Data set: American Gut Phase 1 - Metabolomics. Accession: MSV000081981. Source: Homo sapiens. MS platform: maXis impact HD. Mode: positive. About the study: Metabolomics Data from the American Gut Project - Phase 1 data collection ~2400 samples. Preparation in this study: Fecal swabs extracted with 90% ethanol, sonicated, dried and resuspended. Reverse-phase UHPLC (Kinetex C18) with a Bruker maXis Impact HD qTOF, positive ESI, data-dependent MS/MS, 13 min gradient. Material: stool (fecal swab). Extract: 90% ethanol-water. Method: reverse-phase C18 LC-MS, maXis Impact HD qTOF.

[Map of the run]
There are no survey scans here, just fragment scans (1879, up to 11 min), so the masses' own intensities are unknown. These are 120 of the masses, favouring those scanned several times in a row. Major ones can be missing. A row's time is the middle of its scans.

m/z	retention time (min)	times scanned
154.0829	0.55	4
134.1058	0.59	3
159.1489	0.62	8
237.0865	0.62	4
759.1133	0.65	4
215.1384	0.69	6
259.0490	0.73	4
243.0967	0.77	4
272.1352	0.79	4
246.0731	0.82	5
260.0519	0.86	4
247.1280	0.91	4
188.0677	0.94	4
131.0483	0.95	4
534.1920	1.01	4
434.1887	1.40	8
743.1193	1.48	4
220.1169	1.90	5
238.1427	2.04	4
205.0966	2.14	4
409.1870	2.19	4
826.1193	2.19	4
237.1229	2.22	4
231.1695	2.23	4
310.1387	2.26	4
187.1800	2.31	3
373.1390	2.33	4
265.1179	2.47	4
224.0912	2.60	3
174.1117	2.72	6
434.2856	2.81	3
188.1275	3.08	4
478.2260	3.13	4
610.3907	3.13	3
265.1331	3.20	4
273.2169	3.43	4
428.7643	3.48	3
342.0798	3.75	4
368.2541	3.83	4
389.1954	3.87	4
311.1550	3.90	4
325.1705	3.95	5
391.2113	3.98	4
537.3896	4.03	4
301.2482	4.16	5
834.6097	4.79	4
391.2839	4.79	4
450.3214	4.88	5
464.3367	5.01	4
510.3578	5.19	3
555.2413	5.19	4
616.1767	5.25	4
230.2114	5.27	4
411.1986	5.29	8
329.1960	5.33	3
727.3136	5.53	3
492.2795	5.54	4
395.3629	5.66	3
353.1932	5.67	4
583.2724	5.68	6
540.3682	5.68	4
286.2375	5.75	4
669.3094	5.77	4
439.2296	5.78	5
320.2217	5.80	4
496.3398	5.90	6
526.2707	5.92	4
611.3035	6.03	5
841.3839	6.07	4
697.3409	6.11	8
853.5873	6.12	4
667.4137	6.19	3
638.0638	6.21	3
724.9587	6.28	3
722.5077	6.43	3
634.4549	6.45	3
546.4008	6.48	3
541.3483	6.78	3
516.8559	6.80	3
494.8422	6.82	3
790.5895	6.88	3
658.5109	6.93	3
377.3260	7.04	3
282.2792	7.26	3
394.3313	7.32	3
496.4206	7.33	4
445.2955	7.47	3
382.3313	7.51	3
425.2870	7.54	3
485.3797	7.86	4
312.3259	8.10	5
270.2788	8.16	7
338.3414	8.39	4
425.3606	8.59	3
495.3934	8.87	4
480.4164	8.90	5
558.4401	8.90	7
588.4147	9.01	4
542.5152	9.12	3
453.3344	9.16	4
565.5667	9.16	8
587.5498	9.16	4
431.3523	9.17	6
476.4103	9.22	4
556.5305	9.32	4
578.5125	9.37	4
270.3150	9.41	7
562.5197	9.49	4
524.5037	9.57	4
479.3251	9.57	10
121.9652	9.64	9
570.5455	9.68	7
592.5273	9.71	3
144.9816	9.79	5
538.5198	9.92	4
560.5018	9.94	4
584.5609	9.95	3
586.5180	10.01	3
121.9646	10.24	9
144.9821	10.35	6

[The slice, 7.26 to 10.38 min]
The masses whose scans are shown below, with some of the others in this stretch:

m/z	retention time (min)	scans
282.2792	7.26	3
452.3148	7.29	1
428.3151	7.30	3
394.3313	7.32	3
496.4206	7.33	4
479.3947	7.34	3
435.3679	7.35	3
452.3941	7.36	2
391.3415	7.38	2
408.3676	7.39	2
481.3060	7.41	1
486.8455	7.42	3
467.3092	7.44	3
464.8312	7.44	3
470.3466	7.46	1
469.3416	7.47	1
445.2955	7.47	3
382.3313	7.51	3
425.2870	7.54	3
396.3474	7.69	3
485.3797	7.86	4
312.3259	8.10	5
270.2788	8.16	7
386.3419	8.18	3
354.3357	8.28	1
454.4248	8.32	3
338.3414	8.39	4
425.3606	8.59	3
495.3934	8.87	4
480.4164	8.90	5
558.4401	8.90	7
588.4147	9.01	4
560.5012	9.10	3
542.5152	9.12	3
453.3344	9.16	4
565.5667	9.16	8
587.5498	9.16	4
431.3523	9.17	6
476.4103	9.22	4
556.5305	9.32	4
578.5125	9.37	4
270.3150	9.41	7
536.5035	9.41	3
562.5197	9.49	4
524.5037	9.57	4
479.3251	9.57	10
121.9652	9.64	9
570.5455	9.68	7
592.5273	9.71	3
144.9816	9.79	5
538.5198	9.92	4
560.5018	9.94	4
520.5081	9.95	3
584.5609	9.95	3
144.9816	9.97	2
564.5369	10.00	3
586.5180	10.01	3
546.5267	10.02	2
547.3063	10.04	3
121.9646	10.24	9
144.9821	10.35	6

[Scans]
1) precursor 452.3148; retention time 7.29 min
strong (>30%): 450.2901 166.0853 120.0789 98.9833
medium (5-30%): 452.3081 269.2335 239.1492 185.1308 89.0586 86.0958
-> C29H42NO3+; most likely C29H41NO3 as [M+H]+. No structure assigned.

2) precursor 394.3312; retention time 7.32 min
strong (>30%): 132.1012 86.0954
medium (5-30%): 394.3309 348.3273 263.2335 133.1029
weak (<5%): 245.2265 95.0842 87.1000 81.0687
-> Tentatively the lipid FA 18:2 amide of leucine (C24H43NO3, [M+H]+).
Peaks: 81.0687 C6H9+; 86.0954 C5H12N+; 132.1012 C6H14NO2+; 245.2265 C18H29+; 394.3309 precursor

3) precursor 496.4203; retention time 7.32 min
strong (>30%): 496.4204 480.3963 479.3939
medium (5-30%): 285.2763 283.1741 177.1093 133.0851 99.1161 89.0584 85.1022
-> [M+NH4]+ of C26H54O7; a weak lead is 3,6,9,12,15,18-Hexaoxadotriacontan-1-ol, CCCCCCCCCCCCCCOCCOCCOCCOCCOCCOCCO or something close to it. Likely class: Organooxygen compounds.
Peaks: 99.1161 C7H15+; 283.1741 C12H27O7+; 479.3939 C26H55O7+; 496.4204 precursor

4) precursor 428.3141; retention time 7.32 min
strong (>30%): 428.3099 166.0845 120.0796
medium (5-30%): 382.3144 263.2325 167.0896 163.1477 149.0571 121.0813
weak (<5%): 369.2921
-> Probably FA 18:2 amide of phenylalanine, C27H41NO3, as [M+H]+. This scan alone may not settle the call.
Peaks: 120.0796 C8H10N+; 163.1477 C12H19+; 166.0845 C9H12NO2+; 428.3099 precursor

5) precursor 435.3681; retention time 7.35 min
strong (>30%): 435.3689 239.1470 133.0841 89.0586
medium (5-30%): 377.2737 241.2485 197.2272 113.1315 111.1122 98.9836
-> By mass alone: 113.1315 C8H17+, 89.0586 C4H9O2+. Often a marker: 89.0586 (polyethylene glycol unit); isomers are possible.

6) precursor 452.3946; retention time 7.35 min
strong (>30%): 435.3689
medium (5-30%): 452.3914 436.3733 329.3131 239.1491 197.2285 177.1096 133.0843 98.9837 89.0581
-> Ion formula C24H54NO6+; adduct and structure open. This scan alone may not settle the call.

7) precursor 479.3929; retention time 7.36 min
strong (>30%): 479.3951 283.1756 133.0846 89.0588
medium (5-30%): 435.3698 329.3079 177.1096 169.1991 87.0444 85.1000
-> Appears at about the same time as scan 3, and together they fit one molecule, C26H54O7, as [M+NH4]+ there and [M+H]+ here. Going by this scan only: By mass alone: 89.0588 C4H9O2+, 87.0444 C4H7O2+, 85.1000 C6H13+. Often a marker: 89.0588 (polyethylene glycol unit); isomers are possible.

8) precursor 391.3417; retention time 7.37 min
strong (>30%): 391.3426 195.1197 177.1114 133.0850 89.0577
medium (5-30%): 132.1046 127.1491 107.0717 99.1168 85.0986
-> By mass alone: 99.1168 C7H15+.

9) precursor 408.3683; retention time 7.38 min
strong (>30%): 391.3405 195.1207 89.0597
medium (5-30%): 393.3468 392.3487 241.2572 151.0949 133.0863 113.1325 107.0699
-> [M+NH4]+ of C22H46O5; a weak lead is 2-[2-[2-(2-tetradecoxyethoxy)ethoxy]ethoxy]ethanol, CCCCCCCCCCCCCCOCCOCCOCCOCCO or something close to it. Likely class: Organooxygen compounds.
Peaks: 107.0699 C4H11O3+; 113.1325 C8H17+; 151.0949 C6H15O4+; 195.1207 C8H19O5+; 391.3405 C22H47O5+

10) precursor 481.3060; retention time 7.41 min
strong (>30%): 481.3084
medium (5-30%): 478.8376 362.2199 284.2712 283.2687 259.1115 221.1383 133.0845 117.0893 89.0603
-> No confident match or formula.

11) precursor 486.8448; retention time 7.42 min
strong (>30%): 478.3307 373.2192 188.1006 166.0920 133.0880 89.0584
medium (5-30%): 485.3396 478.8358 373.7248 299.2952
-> By mass alone: 89.0584 C4H9O2+. Often a marker: 89.0584 (polyethylene glycol unit); isomers are possible.

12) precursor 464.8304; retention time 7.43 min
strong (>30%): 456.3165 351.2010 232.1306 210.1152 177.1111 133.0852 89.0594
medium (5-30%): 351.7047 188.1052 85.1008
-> By mass alone: 89.0594 C4H9O2+, 85.1008 C6H13+. Often a marker: 89.0594 (polyethylene glycol unit); isomers are possible.

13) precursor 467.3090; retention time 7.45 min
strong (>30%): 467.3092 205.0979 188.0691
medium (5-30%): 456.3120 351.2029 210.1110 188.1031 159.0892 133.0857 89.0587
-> By mass alone: 133.0857 C6H13O3+, 89.0587 C4H9O2+. Often a marker: 133.0857 (polyethylene glycol unit), 89.0587 (polyethylene glycol unit); isomers are possible.

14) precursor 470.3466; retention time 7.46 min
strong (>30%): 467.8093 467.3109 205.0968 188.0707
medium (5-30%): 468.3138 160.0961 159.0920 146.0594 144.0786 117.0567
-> Tentatively the lipid FA 18:1 amide of tryptophan (C29H44N2O3, [M+H]+). The selected precursor is its M+1 isotope peak.

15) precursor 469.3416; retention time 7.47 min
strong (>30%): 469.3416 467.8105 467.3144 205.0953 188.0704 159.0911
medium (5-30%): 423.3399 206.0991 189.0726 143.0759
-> Tentatively the lipid FA 18:1 amide of tryptophan (C29H44N2O3, [M+H]+).
Peaks: 159.0911 C10H11N2+; 188.0704 C11H10NO2+; 205.0953 C11H13N2O2+; 469.3416 precursor

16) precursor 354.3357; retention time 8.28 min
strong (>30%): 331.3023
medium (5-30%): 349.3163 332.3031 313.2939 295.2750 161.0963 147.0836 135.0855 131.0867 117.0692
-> By mass alone: 117.0692 C9H9+.

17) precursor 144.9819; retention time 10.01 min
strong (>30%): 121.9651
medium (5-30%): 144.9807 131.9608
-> Reads as inorganic or metal-containing ion.

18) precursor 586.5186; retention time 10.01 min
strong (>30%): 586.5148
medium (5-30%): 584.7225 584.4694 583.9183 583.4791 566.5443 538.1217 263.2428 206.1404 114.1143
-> Tentative composition C38H68NO3+. This scan alone may not settle the call.

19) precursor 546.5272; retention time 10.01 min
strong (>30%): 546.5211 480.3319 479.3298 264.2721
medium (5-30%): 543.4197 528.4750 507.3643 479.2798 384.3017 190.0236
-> Tentative composition C36H68NO2+. This scan alone may not settle the call. Some main peaks are unassigned, so the spectrum may be mixed.

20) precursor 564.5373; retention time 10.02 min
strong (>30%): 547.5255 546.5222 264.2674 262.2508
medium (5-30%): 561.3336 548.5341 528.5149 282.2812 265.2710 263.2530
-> Ion formula C36H70NO3+; adduct and structure open. This scan alone may not settle the call.
Peaks: 262.2508 C18H32N+; 264.2674 C18H34N+; 546.5222 C36H68NO2+

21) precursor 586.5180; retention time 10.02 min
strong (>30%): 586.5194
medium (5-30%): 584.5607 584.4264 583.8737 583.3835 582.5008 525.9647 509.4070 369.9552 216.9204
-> Tentative composition C38H68NO3+. This scan alone may not settle the call.

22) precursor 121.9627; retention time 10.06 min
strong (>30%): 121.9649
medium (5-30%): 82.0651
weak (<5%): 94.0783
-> Reads as inorganic or metal-containing ion. This scan alone may not settle the call.

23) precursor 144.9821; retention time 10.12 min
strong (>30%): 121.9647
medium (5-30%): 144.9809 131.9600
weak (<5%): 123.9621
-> Reads as inorganic or metal-containing ion.

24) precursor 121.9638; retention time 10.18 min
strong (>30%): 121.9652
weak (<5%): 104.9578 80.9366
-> Reads as inorganic or metal-containing ion. This scan alone may not settle the call.

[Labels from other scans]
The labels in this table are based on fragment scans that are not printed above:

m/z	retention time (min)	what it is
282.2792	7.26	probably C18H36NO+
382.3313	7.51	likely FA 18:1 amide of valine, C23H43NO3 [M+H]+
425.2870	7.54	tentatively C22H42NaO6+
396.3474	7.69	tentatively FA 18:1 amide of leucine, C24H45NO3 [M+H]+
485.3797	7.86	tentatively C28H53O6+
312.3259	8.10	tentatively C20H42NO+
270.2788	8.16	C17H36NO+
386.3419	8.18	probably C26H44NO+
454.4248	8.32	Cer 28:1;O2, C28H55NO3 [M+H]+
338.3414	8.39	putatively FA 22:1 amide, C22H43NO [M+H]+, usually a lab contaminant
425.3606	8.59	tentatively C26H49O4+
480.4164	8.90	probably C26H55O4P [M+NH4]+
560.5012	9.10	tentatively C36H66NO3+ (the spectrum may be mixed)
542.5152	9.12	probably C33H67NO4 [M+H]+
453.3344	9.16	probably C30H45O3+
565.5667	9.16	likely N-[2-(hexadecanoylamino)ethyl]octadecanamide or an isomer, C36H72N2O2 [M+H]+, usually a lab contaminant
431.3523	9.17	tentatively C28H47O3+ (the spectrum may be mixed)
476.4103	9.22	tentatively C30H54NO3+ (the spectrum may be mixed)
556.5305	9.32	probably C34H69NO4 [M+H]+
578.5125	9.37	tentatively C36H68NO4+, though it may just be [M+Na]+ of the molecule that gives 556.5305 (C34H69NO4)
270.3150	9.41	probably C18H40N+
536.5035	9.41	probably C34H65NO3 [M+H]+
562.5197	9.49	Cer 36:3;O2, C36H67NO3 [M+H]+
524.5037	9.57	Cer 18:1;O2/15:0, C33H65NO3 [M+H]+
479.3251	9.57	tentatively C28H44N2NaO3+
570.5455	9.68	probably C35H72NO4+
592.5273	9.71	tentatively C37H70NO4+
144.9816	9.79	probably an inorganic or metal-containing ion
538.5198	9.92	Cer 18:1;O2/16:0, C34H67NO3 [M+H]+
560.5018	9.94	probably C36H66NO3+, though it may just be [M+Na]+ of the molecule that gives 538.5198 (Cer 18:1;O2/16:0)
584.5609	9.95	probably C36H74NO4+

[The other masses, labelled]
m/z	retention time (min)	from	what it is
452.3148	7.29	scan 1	probably C29H41NO3 [M+H]+
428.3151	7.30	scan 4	likely FA 18:2 amide of phenylalanine, C27H41NO3 [M+H]+
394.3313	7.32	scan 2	tentatively FA 18:2 amide of leucine, C24H43NO3 [M+H]+
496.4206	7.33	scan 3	tentatively 3,6,9,12,15,18-Hexaoxadotriacontan-1-ol or an isomer, C26H54O7 [M+NH4]+, usually a lab contaminant
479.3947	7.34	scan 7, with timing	probably [M+H]+ of the molecule that gives 496.4206 (tentatively 3,6,9,12,15,18-Hexaoxadotriacontan-1-ol or an isomer), usually a lab contaminant
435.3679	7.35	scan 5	not assigned
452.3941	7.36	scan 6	probably C24H54NO6+
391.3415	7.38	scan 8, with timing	probably [M+H]+ of the molecule that gives 408.3676 (C22H46O5), usually a lab contaminant
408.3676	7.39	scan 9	tentatively 2-[2-[2-(2-tetradecoxyethoxy)ethoxy]ethoxy]ethanol or an isomer, C22H46O5 [M+NH4]+, usually a lab contaminant
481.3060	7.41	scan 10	not assigned
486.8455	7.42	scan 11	not assigned
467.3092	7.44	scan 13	not assigned
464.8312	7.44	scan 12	not assigned
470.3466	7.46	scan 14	perhaps an isotope peak of C29H45N2O3+
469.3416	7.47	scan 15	tentatively FA 18:1 amide of tryptophan, C29H44N2O3 [M+H]+
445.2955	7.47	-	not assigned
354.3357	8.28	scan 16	not assigned
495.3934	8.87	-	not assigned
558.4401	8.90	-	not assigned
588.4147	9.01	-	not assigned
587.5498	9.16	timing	probably [M+Na]+ of the molecule that gives 565.5667 (likely N-[2-(hexadecanoylamino)ethyl]octadecanamide or an isomer), usually a lab contaminant
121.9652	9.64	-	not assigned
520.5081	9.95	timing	probably [M+H-H2O]+ of the molecule that gives 538.5198 (Cer 18:1;O2/16:0)
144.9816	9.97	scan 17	probably an inorganic or metal-containing ion
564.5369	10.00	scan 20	probably C36H70NO3+
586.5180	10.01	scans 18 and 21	tentatively C38H68NO3+
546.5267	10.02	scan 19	tentatively C36H68NO2+ (the spectrum may be mixed)
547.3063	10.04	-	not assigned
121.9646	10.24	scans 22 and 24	probably an inorganic or metal-containing ion
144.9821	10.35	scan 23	probably an inorganic or metal-containing ion

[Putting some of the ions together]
- At 7.33 min, 2 masses probably come from one molecule, tentatively 3,6,9,12,15,18-Hexaoxadotriacontan-1-ol or an isomer (C26H54O7), usually a lab contaminant: 496.4206 [M+NH4]+ and 479.3947 [M+H]+.
- At 7.39 min, 2 masses probably come from one molecule, tentatively 2-[2-[2-(2-tetradecoxyethoxy)ethoxy]ethoxy]ethanol or an isomer (C22H46O5), usually a lab contaminant: 408.3676 [M+NH4]+ and 391.3415 [M+H]+.
- At 9.16 min, 2 masses probably come from one molecule, likely N-[2-(hexadecanoylamino)ethyl]octadecanamide or an isomer (C36H72N2O2), usually a lab contaminant: 565.5667 [M+H]+ and 587.5498 [M+Na]+.
- At 9.92 min, 2 masses probably come from one molecule, Cer 18:1;O2/16:0 (C34H67NO3): 538.5198 [M+H]+ and 520.5081 [M+H-H2O]+.